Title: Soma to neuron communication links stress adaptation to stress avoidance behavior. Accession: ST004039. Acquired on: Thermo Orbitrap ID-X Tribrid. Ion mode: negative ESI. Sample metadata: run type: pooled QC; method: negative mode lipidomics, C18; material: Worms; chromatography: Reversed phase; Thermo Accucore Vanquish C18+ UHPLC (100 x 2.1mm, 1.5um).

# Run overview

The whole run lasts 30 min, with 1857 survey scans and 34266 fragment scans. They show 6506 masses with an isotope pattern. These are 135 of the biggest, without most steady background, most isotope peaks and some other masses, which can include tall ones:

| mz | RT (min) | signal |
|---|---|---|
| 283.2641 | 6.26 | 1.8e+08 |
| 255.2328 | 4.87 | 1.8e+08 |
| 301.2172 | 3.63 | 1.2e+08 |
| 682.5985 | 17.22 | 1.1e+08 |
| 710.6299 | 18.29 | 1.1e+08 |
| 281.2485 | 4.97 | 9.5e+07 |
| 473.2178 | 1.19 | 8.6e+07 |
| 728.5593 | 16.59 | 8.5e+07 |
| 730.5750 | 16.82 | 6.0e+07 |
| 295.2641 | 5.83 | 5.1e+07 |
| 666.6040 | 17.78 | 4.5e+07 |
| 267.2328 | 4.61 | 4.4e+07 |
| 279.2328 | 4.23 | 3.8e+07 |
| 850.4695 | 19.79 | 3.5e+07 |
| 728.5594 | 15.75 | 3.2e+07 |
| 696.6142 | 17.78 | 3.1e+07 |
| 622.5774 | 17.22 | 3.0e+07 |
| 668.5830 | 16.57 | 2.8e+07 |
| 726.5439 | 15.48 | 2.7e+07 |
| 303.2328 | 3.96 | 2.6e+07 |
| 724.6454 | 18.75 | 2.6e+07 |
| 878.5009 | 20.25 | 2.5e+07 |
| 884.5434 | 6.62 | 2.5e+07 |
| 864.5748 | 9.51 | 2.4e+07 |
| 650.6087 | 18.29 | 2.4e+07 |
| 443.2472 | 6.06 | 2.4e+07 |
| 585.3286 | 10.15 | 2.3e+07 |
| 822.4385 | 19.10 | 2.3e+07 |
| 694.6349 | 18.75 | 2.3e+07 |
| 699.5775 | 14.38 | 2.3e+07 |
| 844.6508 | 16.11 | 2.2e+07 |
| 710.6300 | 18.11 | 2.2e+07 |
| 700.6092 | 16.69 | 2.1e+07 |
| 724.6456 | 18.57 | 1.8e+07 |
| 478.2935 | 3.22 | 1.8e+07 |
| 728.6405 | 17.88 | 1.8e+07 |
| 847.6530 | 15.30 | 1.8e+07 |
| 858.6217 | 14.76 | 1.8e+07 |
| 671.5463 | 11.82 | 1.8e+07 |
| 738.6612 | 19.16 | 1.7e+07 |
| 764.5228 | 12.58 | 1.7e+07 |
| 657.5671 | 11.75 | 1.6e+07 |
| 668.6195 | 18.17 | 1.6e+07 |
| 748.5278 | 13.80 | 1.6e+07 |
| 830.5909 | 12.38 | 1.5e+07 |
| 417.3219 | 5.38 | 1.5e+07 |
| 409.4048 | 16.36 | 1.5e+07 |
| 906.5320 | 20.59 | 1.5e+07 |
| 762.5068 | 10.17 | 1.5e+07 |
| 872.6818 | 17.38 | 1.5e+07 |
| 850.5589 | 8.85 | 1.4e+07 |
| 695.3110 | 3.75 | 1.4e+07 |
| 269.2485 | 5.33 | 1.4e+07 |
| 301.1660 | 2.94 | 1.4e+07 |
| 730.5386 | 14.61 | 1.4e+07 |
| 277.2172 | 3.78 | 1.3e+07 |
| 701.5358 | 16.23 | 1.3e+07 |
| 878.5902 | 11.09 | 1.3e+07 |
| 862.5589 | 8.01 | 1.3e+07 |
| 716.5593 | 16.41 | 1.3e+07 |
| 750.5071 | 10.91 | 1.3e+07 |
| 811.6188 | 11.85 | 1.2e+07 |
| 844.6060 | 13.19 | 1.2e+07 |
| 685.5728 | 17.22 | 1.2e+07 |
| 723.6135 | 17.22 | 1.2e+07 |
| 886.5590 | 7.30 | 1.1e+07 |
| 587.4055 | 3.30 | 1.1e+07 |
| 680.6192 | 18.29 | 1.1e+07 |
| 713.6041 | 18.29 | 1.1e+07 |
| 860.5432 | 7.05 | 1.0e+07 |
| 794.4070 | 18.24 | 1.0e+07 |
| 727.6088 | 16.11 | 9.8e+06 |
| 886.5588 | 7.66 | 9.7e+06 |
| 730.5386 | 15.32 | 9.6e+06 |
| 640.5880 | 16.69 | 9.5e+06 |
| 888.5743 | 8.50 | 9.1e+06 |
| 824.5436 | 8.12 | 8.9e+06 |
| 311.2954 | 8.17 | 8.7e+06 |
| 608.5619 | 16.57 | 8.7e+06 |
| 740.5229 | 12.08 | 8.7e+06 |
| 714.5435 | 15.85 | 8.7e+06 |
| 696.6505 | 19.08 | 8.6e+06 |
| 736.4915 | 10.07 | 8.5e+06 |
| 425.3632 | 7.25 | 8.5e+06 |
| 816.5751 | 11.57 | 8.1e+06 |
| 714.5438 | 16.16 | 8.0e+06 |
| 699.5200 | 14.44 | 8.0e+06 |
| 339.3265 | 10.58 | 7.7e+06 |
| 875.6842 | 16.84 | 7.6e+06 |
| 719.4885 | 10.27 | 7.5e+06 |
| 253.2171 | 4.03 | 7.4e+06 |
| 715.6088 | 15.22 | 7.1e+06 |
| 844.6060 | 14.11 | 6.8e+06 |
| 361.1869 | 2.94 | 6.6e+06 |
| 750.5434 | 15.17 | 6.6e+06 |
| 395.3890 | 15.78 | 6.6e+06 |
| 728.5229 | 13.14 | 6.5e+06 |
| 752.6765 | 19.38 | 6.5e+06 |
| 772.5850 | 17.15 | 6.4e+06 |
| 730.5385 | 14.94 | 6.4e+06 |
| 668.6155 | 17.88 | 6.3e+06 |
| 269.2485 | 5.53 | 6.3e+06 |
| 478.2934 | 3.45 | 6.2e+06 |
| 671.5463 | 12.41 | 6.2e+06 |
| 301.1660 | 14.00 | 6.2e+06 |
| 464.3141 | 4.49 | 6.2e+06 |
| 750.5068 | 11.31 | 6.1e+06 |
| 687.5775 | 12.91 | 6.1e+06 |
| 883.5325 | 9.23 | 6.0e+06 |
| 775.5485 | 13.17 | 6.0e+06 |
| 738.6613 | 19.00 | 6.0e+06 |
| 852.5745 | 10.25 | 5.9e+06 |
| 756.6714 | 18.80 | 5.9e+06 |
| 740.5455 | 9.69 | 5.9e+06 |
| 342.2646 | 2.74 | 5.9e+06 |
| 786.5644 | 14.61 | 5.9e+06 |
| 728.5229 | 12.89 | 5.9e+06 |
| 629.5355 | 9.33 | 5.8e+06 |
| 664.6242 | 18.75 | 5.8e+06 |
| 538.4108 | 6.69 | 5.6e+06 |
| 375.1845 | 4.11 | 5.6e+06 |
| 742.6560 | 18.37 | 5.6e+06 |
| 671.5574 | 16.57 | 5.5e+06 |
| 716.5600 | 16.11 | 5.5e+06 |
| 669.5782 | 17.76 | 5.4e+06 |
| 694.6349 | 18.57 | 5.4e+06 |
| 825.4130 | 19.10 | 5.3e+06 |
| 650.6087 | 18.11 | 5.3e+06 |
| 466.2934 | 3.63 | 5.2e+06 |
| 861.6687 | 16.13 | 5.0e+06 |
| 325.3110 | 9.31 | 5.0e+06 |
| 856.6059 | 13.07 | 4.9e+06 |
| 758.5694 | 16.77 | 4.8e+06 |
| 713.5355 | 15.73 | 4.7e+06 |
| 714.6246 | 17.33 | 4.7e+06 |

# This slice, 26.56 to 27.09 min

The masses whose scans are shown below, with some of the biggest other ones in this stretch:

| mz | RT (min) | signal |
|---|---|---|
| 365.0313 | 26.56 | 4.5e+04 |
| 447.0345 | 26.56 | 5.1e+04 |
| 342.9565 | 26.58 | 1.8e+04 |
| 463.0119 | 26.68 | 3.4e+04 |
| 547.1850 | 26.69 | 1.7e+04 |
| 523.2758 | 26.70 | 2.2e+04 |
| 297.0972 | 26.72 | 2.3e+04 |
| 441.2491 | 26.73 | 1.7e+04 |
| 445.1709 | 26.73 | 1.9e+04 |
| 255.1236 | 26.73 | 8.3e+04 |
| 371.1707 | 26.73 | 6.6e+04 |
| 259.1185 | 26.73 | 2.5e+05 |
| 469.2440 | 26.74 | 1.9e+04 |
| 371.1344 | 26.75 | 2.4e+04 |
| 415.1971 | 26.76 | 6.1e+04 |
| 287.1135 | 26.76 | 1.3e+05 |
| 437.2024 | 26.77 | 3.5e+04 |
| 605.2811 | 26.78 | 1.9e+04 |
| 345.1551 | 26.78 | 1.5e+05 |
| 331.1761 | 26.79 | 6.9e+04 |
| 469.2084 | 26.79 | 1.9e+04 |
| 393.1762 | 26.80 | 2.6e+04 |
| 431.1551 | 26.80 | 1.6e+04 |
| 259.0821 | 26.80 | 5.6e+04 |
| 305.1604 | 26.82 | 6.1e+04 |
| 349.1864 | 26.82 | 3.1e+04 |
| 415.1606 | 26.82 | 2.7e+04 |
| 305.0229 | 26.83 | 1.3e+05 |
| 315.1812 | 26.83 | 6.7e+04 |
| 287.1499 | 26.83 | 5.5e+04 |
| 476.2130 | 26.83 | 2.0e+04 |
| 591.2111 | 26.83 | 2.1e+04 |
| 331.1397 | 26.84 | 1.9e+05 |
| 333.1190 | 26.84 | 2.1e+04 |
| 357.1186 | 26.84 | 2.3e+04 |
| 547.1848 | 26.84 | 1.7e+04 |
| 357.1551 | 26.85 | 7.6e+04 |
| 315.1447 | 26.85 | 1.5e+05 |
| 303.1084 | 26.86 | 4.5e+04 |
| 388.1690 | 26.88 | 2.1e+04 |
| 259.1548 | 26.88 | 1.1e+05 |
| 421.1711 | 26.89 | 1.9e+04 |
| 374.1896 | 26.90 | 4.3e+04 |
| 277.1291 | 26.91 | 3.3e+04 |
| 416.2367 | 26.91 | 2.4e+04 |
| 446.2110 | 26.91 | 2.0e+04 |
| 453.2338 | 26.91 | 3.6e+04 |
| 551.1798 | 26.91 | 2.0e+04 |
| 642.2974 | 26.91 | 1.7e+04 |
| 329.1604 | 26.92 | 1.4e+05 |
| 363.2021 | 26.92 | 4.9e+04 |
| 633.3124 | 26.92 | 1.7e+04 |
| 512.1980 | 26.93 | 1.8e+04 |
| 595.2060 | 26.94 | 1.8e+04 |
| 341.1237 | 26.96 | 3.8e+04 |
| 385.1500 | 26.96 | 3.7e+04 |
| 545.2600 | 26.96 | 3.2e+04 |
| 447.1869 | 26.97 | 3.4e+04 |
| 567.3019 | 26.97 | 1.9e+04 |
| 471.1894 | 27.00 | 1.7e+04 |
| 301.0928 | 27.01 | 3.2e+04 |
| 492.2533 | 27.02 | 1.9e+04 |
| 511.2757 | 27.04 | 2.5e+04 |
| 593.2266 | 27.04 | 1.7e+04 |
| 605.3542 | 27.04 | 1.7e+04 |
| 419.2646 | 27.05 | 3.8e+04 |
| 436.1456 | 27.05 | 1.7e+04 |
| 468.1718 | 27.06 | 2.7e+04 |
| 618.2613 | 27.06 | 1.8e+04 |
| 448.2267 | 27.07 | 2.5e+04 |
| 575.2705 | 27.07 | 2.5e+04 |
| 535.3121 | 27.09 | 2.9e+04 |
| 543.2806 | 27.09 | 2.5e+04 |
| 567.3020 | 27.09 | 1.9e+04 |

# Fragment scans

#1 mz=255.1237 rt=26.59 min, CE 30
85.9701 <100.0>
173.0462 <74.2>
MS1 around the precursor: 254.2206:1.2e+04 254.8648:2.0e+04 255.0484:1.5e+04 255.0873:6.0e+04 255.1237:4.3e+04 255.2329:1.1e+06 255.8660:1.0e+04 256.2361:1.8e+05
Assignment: Best ion formula, uncertain: C13H19O5-. This scan alone may not settle the call. The spectrum may be mixed.

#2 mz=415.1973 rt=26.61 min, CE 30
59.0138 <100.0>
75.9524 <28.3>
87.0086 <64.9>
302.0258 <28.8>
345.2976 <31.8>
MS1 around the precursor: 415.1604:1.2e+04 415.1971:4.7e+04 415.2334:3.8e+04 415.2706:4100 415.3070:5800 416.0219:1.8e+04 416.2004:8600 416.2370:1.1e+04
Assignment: Ion formula C20H31O9-; adduct and structure open. This scan alone may not settle the call. The spectrum may be mixed.
Peak assignments: m/z 87.0086 C3H3O3- | m/z 59.0138 C2H3O2-

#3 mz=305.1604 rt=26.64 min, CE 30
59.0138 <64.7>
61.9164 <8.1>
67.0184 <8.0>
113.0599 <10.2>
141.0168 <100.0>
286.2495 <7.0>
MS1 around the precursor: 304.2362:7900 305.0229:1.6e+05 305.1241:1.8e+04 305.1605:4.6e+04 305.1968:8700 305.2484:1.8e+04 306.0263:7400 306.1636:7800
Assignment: Best ion formula, uncertain: C14H25O7-. This ion alone may not settle the call. Some main peaks are unassigned, so the spectrum may be mixed. The spectrum may be mixed.

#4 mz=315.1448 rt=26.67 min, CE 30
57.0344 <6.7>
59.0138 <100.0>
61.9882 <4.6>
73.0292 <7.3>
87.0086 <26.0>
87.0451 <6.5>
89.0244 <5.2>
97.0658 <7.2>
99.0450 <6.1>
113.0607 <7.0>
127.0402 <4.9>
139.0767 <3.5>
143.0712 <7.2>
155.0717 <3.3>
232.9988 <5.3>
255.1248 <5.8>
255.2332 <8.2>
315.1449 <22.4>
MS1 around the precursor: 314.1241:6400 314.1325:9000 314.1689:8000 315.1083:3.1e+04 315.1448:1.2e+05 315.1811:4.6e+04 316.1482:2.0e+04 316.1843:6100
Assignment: Best ion formula, uncertain: C15H23O7-.
Peak assignments: m/z 315.1449 C15H23O7- (precursor) | m/z 143.0712 C7H11O3- (C8H12O4 lost) | m/z 127.0402 C6H7O3- (C9H16O4 lost) | m/z 113.0607 C6H9O2- | m/z 99.0450 C5H7O2- | m/z 97.0658 C6H9O- | m/z 89.0244 C3H5O3- | m/z 87.0451 C4H7O2- | m/z 87.0086 C3H3O3- | m/z 73.0292 C3H5O2- | m/z 59.0138 C2H3O2- | m/z 57.0344 C3H5O-

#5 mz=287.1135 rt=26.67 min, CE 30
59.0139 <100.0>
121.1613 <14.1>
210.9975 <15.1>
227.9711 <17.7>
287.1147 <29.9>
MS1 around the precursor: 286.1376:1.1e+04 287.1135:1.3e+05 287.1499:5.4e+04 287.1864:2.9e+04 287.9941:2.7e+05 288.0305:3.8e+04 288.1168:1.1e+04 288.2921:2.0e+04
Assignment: Ion formula C13H19O7-; adduct and structure open. This scan alone may not settle the call.
Peak assignments: m/z 287.1147 C13H19O7- (precursor) | m/z 59.0139 C2H3O2-

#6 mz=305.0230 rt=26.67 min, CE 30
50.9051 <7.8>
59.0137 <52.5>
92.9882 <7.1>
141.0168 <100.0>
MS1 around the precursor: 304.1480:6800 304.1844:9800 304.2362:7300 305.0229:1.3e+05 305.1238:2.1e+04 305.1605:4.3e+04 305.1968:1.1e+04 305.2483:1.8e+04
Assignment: Likely salt cluster ion: C8H12O8Na3-. This scan alone may not settle the call.

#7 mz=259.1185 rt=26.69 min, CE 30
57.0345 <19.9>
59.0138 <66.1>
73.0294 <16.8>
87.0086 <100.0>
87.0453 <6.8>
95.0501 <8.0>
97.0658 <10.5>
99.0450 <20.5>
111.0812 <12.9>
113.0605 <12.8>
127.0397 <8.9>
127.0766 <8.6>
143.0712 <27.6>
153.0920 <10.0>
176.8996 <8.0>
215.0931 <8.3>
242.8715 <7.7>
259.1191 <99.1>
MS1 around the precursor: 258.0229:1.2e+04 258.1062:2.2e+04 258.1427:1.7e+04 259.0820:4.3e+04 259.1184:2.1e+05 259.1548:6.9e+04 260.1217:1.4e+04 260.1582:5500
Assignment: Ion formula C12H19O6-; adduct and structure open.
Peak assignments: m/z 259.1191 C12H19O6- (precursor) | m/z 215.0931 C10H15O5- (C2H4O lost) | m/z 153.0920 C9H13O2- (C3H6O4 lost) | m/z 143.0712 C7H11O3- (C5H8O3 lost) | m/z 127.0766 C7H11O2- (C5H8O4 lost) | m/z 127.0397 C6H7O3- (C6H12O3 lost) | m/z 113.0605 C6H9O2- (C6H10O4 lost) | m/z 111.0812 C7H11O- (C5H8O5 lost) | m/z 99.0450 C5H7O2- (C7H12O4 lost) | m/z 97.0658 C6H9O- (C6H10O5 lost) | m/z 95.0501 C6H7O- (C6H12O5 lost) | m/z 87.0453 C4H7O2- (C8H12O4 lost) | m/z 87.0086 C3H3O3- (C9H16O3 lost) | m/z 73.0294 C3H5O2- (C9H14O4 lost) | m/z 59.0138 C2H3O2- | m/z 57.0345 C3H5O-

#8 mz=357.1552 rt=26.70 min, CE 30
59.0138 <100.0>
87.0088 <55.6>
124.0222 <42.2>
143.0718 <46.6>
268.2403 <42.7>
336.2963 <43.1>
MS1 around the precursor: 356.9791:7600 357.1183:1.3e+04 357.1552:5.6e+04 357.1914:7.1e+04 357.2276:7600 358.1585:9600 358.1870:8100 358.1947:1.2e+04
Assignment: Ion formula C17H25O8-; adduct and structure open.
Peak assignments: m/z 143.0718 C7H11O3- | m/z 87.0088 C3H3O3- | m/z 59.0138 C2H3O2-

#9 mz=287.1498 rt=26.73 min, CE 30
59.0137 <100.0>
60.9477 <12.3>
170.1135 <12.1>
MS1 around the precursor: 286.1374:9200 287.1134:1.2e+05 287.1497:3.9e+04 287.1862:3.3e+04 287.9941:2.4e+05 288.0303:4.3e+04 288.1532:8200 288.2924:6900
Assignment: Ion formula C14H23O6-; adduct and structure open.
Peak assignments: m/z 59.0137 C2H3O2-

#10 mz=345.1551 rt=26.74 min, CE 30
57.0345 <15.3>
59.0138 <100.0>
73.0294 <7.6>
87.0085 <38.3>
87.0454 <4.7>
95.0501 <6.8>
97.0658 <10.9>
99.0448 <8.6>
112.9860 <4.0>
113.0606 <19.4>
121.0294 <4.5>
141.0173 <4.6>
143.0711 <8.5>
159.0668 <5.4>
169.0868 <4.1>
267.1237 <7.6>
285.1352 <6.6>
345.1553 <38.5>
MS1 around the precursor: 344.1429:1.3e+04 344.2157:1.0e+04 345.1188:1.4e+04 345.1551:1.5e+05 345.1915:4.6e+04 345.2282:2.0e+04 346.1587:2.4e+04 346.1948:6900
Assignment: Ion formula C16H25O8-; adduct and structure open.
Peak assignments: m/z 345.1553 C16H25O8- (precursor) | m/z 285.1352 C14H21O6- (C2H4O2 lost) | m/z 267.1237 C14H19O5- (C2H6O3 lost) | m/z 169.0868 C9H13O3- (C7H12O5 lost) | m/z 159.0668 C7H11O4- (C9H14O4 lost) | m/z 143.0711 C7H11O3- | m/z 121.0294 C7H5O2- | m/z 113.0606 C6H9O2- | m/z 99.0448 C5H7O2- | m/z 97.0658 C6H9O- | m/z 95.0501 C6H7O- | m/z 87.0454 C4H7O2- | m/z 87.0085 C3H3O3- | m/z 73.0294 C3H5O2- | m/z 59.0138 C2H3O2- | m/z 57.0345 C3H5O-

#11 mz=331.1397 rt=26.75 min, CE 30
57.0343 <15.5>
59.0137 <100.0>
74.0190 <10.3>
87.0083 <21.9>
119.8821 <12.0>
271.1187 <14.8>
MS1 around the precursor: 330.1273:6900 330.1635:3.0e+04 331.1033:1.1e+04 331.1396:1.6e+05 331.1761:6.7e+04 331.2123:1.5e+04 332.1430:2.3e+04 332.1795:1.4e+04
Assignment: Ion formula C15H23O8-; adduct and structure open.
Peak assignments: m/z 271.1187 C13H19O6- (C2H4O2 lost) | m/z 87.0083 C3H3O3- | m/z 59.0137 C2H3O2- | m/z 57.0343 C3H5O-

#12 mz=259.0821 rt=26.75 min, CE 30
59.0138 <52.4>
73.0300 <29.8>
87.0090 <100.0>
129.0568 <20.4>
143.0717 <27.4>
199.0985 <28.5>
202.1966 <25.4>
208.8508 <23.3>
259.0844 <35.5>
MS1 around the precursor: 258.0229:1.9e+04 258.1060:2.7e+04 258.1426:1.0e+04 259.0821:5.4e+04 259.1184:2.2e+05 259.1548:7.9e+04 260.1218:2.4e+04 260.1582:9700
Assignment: Ion formula C11H15O7-; adduct and structure open.
Peak assignments: m/z 259.0844 C11H15O7- (precursor) | m/z 143.0717 C7H11O3- (C4H4O4 lost) | m/z 87.0090 C3H3O3- (C8H12O4 lost) | m/z 73.0300 C3H5O2- (C8H10O5 lost) | m/z 59.0138 C2H3O2-

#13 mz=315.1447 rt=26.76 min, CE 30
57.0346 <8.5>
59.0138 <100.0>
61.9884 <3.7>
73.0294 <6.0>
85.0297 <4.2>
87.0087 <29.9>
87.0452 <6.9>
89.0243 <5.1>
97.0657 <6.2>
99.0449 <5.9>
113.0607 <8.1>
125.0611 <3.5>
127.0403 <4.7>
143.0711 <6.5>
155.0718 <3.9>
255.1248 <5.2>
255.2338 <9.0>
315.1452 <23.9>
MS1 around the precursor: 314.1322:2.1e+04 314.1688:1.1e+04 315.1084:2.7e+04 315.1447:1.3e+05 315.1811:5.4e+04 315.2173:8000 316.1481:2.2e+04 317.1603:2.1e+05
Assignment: Best ion formula, uncertain: C15H23O7-.
Peak assignments: m/z 315.1452 C15H23O7- (precursor) | m/z 143.0711 C7H11O3- (C8H12O4 lost) | m/z 127.0403 C6H7O3- (C9H16O4 lost) | m/z 113.0607 C6H9O2- | m/z 99.0449 C5H7O2- | m/z 97.0657 C6H9O- | m/z 89.0243 C3H5O3- | m/z 87.0452 C4H7O2- | m/z 87.0087 C3H3O3- | m/z 85.0297 C4H5O2- | m/z 73.0294 C3H5O2- | m/z 59.0138 C2H3O2- | m/z 57.0346 C3H5O-

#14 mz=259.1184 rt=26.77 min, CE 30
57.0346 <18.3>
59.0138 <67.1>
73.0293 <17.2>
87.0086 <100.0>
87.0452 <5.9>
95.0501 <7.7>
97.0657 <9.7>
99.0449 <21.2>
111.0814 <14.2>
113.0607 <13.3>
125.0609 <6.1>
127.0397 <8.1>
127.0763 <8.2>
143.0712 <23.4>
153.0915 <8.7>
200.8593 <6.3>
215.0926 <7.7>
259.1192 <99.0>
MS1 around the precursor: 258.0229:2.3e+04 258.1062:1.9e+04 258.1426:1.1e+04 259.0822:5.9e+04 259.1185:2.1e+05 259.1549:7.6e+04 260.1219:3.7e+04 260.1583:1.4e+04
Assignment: Ion formula C12H19O6-; adduct and structure open.
Peak assignments: m/z 259.1192 C12H19O6- (precursor) | m/z 215.0926 C10H15O5- (C2H4O lost) | m/z 153.0915 C9H13O2- (C3H6O4 lost) | m/z 143.0712 C7H11O3- (C5H8O3 lost) | m/z 127.0763 C7H11O2- (C5H8O4 lost) | m/z 127.0397 C6H7O3- (C6H12O3 lost) | m/z 125.0609 C7H9O2- (C5H10O4 lost) | m/z 113.0607 C6H9O2- (C6H10O4 lost) | m/z 111.0814 C7H11O- (C5H8O5 lost) | m/z 99.0449 C5H7O2- (C7H12O4 lost) | m/z 97.0657 C6H9O- (C6H10O5 lost) | m/z 95.0501 C6H7O- (C6H12O5 lost) | m/z 87.0452 C4H7O2- (C8H12O4 lost) | m/z 87.0086 C3H3O3- (C9H16O3 lost) | m/z 73.0293 C3H5O2- (C9H14O4 lost) | m/z 59.0138 C2H3O2- | m/z 57.0346 C3H5O-

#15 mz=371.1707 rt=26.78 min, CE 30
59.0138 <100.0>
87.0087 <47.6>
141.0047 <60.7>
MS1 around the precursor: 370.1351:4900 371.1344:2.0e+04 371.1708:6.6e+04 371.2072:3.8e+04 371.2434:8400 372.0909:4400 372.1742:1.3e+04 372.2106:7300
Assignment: Ion formula C18H27O8-; adduct and structure open.
Peak assignments: m/z 87.0087 C3H3O3- | m/z 59.0138 C2H3O2-

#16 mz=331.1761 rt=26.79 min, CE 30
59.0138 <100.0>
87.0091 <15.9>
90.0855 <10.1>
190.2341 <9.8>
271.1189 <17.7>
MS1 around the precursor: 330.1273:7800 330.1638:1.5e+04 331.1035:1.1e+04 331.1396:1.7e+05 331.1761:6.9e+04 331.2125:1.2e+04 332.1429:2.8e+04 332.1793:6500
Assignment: Ion formula C16H27O7-; adduct and structure open.
Peak assignments: m/z 271.1189 C13H19O6- (C3H8O lost) | m/z 87.0091 C3H3O3- | m/z 59.0138 C2H3O2-

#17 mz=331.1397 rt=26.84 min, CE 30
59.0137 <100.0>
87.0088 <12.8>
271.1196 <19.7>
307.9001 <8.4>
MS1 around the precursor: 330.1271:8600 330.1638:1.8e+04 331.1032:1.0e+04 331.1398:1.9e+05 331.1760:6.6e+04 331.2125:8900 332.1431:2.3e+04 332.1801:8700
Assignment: Ion formula C15H23O8-; adduct and structure open.
Peak assignments: m/z 271.1196 C13H19O6- (C2H4O2 lost) | m/z 87.0088 C3H3O3- | m/z 59.0137 C2H3O2-

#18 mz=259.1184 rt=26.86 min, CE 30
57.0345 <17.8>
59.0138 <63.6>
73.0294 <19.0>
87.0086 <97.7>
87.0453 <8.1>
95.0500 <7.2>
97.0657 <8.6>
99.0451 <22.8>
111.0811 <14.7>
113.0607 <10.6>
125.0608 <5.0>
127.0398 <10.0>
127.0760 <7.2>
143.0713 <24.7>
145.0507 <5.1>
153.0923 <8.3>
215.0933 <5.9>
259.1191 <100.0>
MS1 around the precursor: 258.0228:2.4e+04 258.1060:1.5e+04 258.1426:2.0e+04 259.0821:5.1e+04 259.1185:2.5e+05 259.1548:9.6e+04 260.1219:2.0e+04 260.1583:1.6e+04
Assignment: Ion formula C12H19O6-; adduct and structure open.
Peak assignments: m/z 259.1191 C12H19O6- (precursor) | m/z 215.0933 C10H15O5- (C2H4O lost) | m/z 153.0923 C9H13O2- (C3H6O4 lost) | m/z 145.0507 C6H9O4- (C6H10O2 lost) | m/z 143.0713 C7H11O3- (C5H8O3 lost) | m/z 127.0760 C7H11O2- (C5H8O4 lost) | m/z 127.0398 C6H7O3- (C6H12O3 lost) | m/z 125.0608 C7H9O2- (C5H10O4 lost) | m/z 113.0607 C6H9O2- (C6H10O4 lost) | m/z 111.0811 C7H11O- (C5H8O5 lost) | m/z 99.0451 C5H7O2- (C7H12O4 lost) | m/z 97.0657 C6H9O- (C6H10O5 lost) | m/z 95.0500 C6H7O- (C6H12O5 lost) | m/z 87.0453 C4H7O2- (C8H12O4 lost) | m/z 87.0086 C3H3O3- (C9H16O3 lost) | m/z 73.0294 C3H5O2- (C9H14O4 lost) | m/z 59.0138 C2H3O2- | m/z 57.0345 C3H5O-

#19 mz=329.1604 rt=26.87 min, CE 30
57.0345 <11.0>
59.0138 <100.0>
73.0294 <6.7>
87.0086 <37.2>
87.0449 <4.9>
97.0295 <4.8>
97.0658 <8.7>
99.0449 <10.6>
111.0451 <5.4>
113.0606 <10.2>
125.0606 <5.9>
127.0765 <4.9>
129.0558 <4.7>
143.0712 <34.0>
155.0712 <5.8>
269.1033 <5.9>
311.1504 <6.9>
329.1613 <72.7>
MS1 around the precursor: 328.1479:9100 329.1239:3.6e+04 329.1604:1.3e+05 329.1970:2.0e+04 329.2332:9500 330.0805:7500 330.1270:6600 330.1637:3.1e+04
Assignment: Ion formula C16H25O7-; adduct and structure open.
Peak assignments: m/z 329.1613 C16H25O7- (precursor) | m/z 311.1504 C16H23O6- (H2O lost) | m/z 269.1033 C13H17O6- (C3H8O lost) | m/z 155.0712 C8H11O3- (C8H14O4 lost) | m/z 143.0712 C7H11O3- (C9H14O4 lost) | m/z 129.0558 C6H9O3- | m/z 127.0765 C7H11O2- | m/z 125.0606 C7H9O2- | m/z 113.0606 C6H9O2- | m/z 111.0451 C6H7O2- | m/z 99.0449 C5H7O2- | m/z 97.0658 C6H9O- | m/z 97.0295 C5H5O2- | m/z 87.0449 C4H7O2- | m/z 87.0086 C3H3O3- | m/z 73.0294 C3H5O2- | m/z 59.0138 C2H3O2- | m/z 57.0345 C3H5O-

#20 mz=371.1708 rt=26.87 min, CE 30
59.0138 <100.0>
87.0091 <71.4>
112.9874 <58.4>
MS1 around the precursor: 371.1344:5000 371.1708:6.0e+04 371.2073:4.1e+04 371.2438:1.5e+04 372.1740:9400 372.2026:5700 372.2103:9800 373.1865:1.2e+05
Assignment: Ion formula C18H27O8-; adduct and structure open.
Peak assignments: m/z 112.9874 C4HO4- | m/z 87.0091 C3H3O3- | m/z 59.0138 C2H3O2-

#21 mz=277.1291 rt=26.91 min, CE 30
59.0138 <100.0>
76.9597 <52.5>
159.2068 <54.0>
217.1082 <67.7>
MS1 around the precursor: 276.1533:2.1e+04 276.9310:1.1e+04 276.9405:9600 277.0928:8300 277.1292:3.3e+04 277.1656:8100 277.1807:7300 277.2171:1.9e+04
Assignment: Ion formula C12H21O7-; adduct and structure open.
Peak assignments: m/z 217.1082 C10H17O5- (C2H4O2 lost) | m/z 59.0138 C2H3O2-

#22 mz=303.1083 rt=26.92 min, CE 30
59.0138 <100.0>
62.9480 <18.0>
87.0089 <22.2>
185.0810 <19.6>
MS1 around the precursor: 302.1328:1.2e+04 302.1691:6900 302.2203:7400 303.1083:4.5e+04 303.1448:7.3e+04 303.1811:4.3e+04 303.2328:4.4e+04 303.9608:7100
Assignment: Ion formula C13H19O8-; adduct and structure open.
Peak assignments: m/z 185.0810 C9H13O4- (C4H6O4 lost) | m/z 87.0089 C3H3O3- | m/z 59.0138 C2H3O2-

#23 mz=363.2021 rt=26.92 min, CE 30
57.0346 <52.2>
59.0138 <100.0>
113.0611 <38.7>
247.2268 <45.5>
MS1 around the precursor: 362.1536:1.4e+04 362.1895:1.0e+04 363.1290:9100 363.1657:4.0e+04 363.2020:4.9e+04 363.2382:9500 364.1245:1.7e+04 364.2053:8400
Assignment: Ion formula C17H31O8-; adduct and structure open.
Peak assignments: m/z 247.2268 C14H31O3- (C3O5 lost) | m/z 113.0611 C6H9O2- | m/z 59.0138 C2H3O2- | m/z 57.0346 C3H5O-

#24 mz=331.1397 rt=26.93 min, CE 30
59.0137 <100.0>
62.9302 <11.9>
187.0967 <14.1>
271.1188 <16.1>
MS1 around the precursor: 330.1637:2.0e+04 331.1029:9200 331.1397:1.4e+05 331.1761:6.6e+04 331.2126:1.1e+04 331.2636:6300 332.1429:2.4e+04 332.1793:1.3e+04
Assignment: Ion formula C15H23O8-; adduct and structure open.
Peak assignments: m/z 271.1188 C13H19O6- (C2H4O2 lost) | m/z 187.0967 C9H15O4- (C6H8O4 lost) | m/z 59.0137 C2H3O2-

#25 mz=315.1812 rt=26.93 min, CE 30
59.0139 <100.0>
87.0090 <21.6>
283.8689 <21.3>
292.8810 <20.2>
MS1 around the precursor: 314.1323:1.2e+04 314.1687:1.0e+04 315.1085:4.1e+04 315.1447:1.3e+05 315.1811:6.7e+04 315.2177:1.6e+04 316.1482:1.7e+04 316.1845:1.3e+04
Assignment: Ion formula C16H27O6-; adduct and structure open.
Peak assignments: m/z 87.0090 C3H3O3- | m/z 59.0139 C2H3O2-

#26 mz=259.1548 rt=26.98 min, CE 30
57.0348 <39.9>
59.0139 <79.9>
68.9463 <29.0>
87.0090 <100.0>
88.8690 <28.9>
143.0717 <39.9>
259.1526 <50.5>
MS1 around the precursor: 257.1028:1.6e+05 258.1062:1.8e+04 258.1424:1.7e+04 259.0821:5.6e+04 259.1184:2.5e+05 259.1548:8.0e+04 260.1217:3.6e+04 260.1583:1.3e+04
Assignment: Ion formula C13H23O5-; adduct and structure open.
Peak assignments: m/z 259.1526 C13H23O5- (precursor) | m/z 143.0717 C7H11O3- (C6H12O2 lost) | m/z 87.0090 C3H3O3- (C10H20O2 lost) | m/z 59.0139 C2H3O2- | m/z 57.0348 C3H5O-

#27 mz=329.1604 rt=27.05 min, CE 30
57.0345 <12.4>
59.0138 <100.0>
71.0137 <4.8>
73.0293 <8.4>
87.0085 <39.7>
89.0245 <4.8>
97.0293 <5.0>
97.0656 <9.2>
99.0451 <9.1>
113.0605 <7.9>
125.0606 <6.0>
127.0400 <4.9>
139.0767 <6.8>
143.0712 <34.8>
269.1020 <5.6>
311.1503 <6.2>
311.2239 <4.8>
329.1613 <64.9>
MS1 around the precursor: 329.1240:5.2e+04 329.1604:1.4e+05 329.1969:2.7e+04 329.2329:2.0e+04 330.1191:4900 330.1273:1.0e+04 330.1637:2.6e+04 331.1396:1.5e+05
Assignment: Ion formula C16H25O7-; adduct and structure open.
Peak assignments: m/z 329.1613 C16H25O7- (precursor) | m/z 311.1503 C16H23O6- (H2O lost) | m/z 269.1020 C13H17O6- (C3H8O lost) | m/z 143.0712 C7H11O3- (C9H14O4 lost) | m/z 139.0767 C8H11O2- (C8H14O5 lost) | m/z 127.0400 C6H7O3- | m/z 125.0606 C7H9O2- | m/z 113.0605 C6H9O2- | m/z 99.0451 C5H7O2- | m/z 97.0656 C6H9O- | m/z 97.0293 C5H5O2- | m/z 89.0245 C3H5O3- | m/z 87.0085 C3H3O3- | m/z 73.0293 C3H5O2- | m/z 71.0137 C3H3O2- | m/z 59.0138 C2H3O2- | m/z 57.0345 C3H5O-

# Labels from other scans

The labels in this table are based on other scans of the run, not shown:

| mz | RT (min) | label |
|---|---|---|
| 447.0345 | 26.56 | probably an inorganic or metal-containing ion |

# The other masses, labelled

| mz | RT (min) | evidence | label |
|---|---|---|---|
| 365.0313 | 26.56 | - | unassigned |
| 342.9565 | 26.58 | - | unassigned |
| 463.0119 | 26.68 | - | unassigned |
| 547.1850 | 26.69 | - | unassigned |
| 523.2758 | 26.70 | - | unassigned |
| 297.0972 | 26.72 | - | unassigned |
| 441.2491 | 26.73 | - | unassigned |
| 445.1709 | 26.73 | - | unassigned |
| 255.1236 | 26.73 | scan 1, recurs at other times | tentatively C13H19O5- (the spectrum may be mixed) (perhaps background, or a peak's tail) |
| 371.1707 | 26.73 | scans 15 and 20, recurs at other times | C18H27O8- (perhaps background, or a peak's tail) |
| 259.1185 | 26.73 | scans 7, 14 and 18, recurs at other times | C12H19O6- (perhaps background, or a peak's tail) |
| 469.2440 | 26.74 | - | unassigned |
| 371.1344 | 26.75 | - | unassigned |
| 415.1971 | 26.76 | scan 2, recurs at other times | probably C20H31O9- (the spectrum may be mixed) (perhaps background, or a peak's tail) |
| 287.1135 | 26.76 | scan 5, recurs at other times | probably C13H19O7- (perhaps background, or a peak's tail) |
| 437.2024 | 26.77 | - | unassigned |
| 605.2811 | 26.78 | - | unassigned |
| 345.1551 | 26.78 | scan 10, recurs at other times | C16H25O8- (perhaps background, or a peak's tail) |
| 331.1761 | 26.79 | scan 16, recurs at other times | C16H27O7- (perhaps background, or a peak's tail) |
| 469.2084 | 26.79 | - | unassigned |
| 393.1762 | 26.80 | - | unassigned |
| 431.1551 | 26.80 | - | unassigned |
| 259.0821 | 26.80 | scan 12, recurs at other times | C11H15O7- (perhaps background, or a peak's tail) |
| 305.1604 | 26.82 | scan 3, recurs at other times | tentatively C14H25O7- (the spectrum may be mixed) (perhaps background, or a peak's tail) |
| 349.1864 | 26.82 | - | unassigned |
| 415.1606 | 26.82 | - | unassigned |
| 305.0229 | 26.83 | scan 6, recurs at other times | probably a salt cluster ion (perhaps background, or a peak's tail) |
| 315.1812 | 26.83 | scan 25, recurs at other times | C16H27O6- (perhaps background, or a peak's tail) |
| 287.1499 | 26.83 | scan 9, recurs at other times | C14H23O6- (perhaps background, or a peak's tail) |
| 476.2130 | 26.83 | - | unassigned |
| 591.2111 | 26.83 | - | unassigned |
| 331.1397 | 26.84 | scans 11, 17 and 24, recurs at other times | C15H23O8- (perhaps background, or a peak's tail) |
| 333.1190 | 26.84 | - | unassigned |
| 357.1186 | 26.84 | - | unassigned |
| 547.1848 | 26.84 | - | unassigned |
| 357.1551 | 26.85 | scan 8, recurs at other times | C17H25O8- (perhaps background, or a peak's tail) |
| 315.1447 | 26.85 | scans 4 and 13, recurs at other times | tentatively C15H23O7- (perhaps background, or a peak's tail) |
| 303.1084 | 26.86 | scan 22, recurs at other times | C13H19O8- (perhaps background, or a peak's tail) |
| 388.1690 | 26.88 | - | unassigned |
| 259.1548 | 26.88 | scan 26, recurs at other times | C13H23O5- (perhaps background, or a peak's tail) |
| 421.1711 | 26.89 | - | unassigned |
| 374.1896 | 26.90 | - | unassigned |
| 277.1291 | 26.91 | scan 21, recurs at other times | C12H21O7- (perhaps background, or a peak's tail) |
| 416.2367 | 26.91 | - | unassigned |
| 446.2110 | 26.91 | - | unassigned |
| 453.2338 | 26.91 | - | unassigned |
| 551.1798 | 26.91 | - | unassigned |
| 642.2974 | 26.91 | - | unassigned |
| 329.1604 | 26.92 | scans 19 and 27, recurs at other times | C16H25O7- (perhaps background, or a peak's tail) |
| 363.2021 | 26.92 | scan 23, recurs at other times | C17H31O8- (perhaps background, or a peak's tail) |
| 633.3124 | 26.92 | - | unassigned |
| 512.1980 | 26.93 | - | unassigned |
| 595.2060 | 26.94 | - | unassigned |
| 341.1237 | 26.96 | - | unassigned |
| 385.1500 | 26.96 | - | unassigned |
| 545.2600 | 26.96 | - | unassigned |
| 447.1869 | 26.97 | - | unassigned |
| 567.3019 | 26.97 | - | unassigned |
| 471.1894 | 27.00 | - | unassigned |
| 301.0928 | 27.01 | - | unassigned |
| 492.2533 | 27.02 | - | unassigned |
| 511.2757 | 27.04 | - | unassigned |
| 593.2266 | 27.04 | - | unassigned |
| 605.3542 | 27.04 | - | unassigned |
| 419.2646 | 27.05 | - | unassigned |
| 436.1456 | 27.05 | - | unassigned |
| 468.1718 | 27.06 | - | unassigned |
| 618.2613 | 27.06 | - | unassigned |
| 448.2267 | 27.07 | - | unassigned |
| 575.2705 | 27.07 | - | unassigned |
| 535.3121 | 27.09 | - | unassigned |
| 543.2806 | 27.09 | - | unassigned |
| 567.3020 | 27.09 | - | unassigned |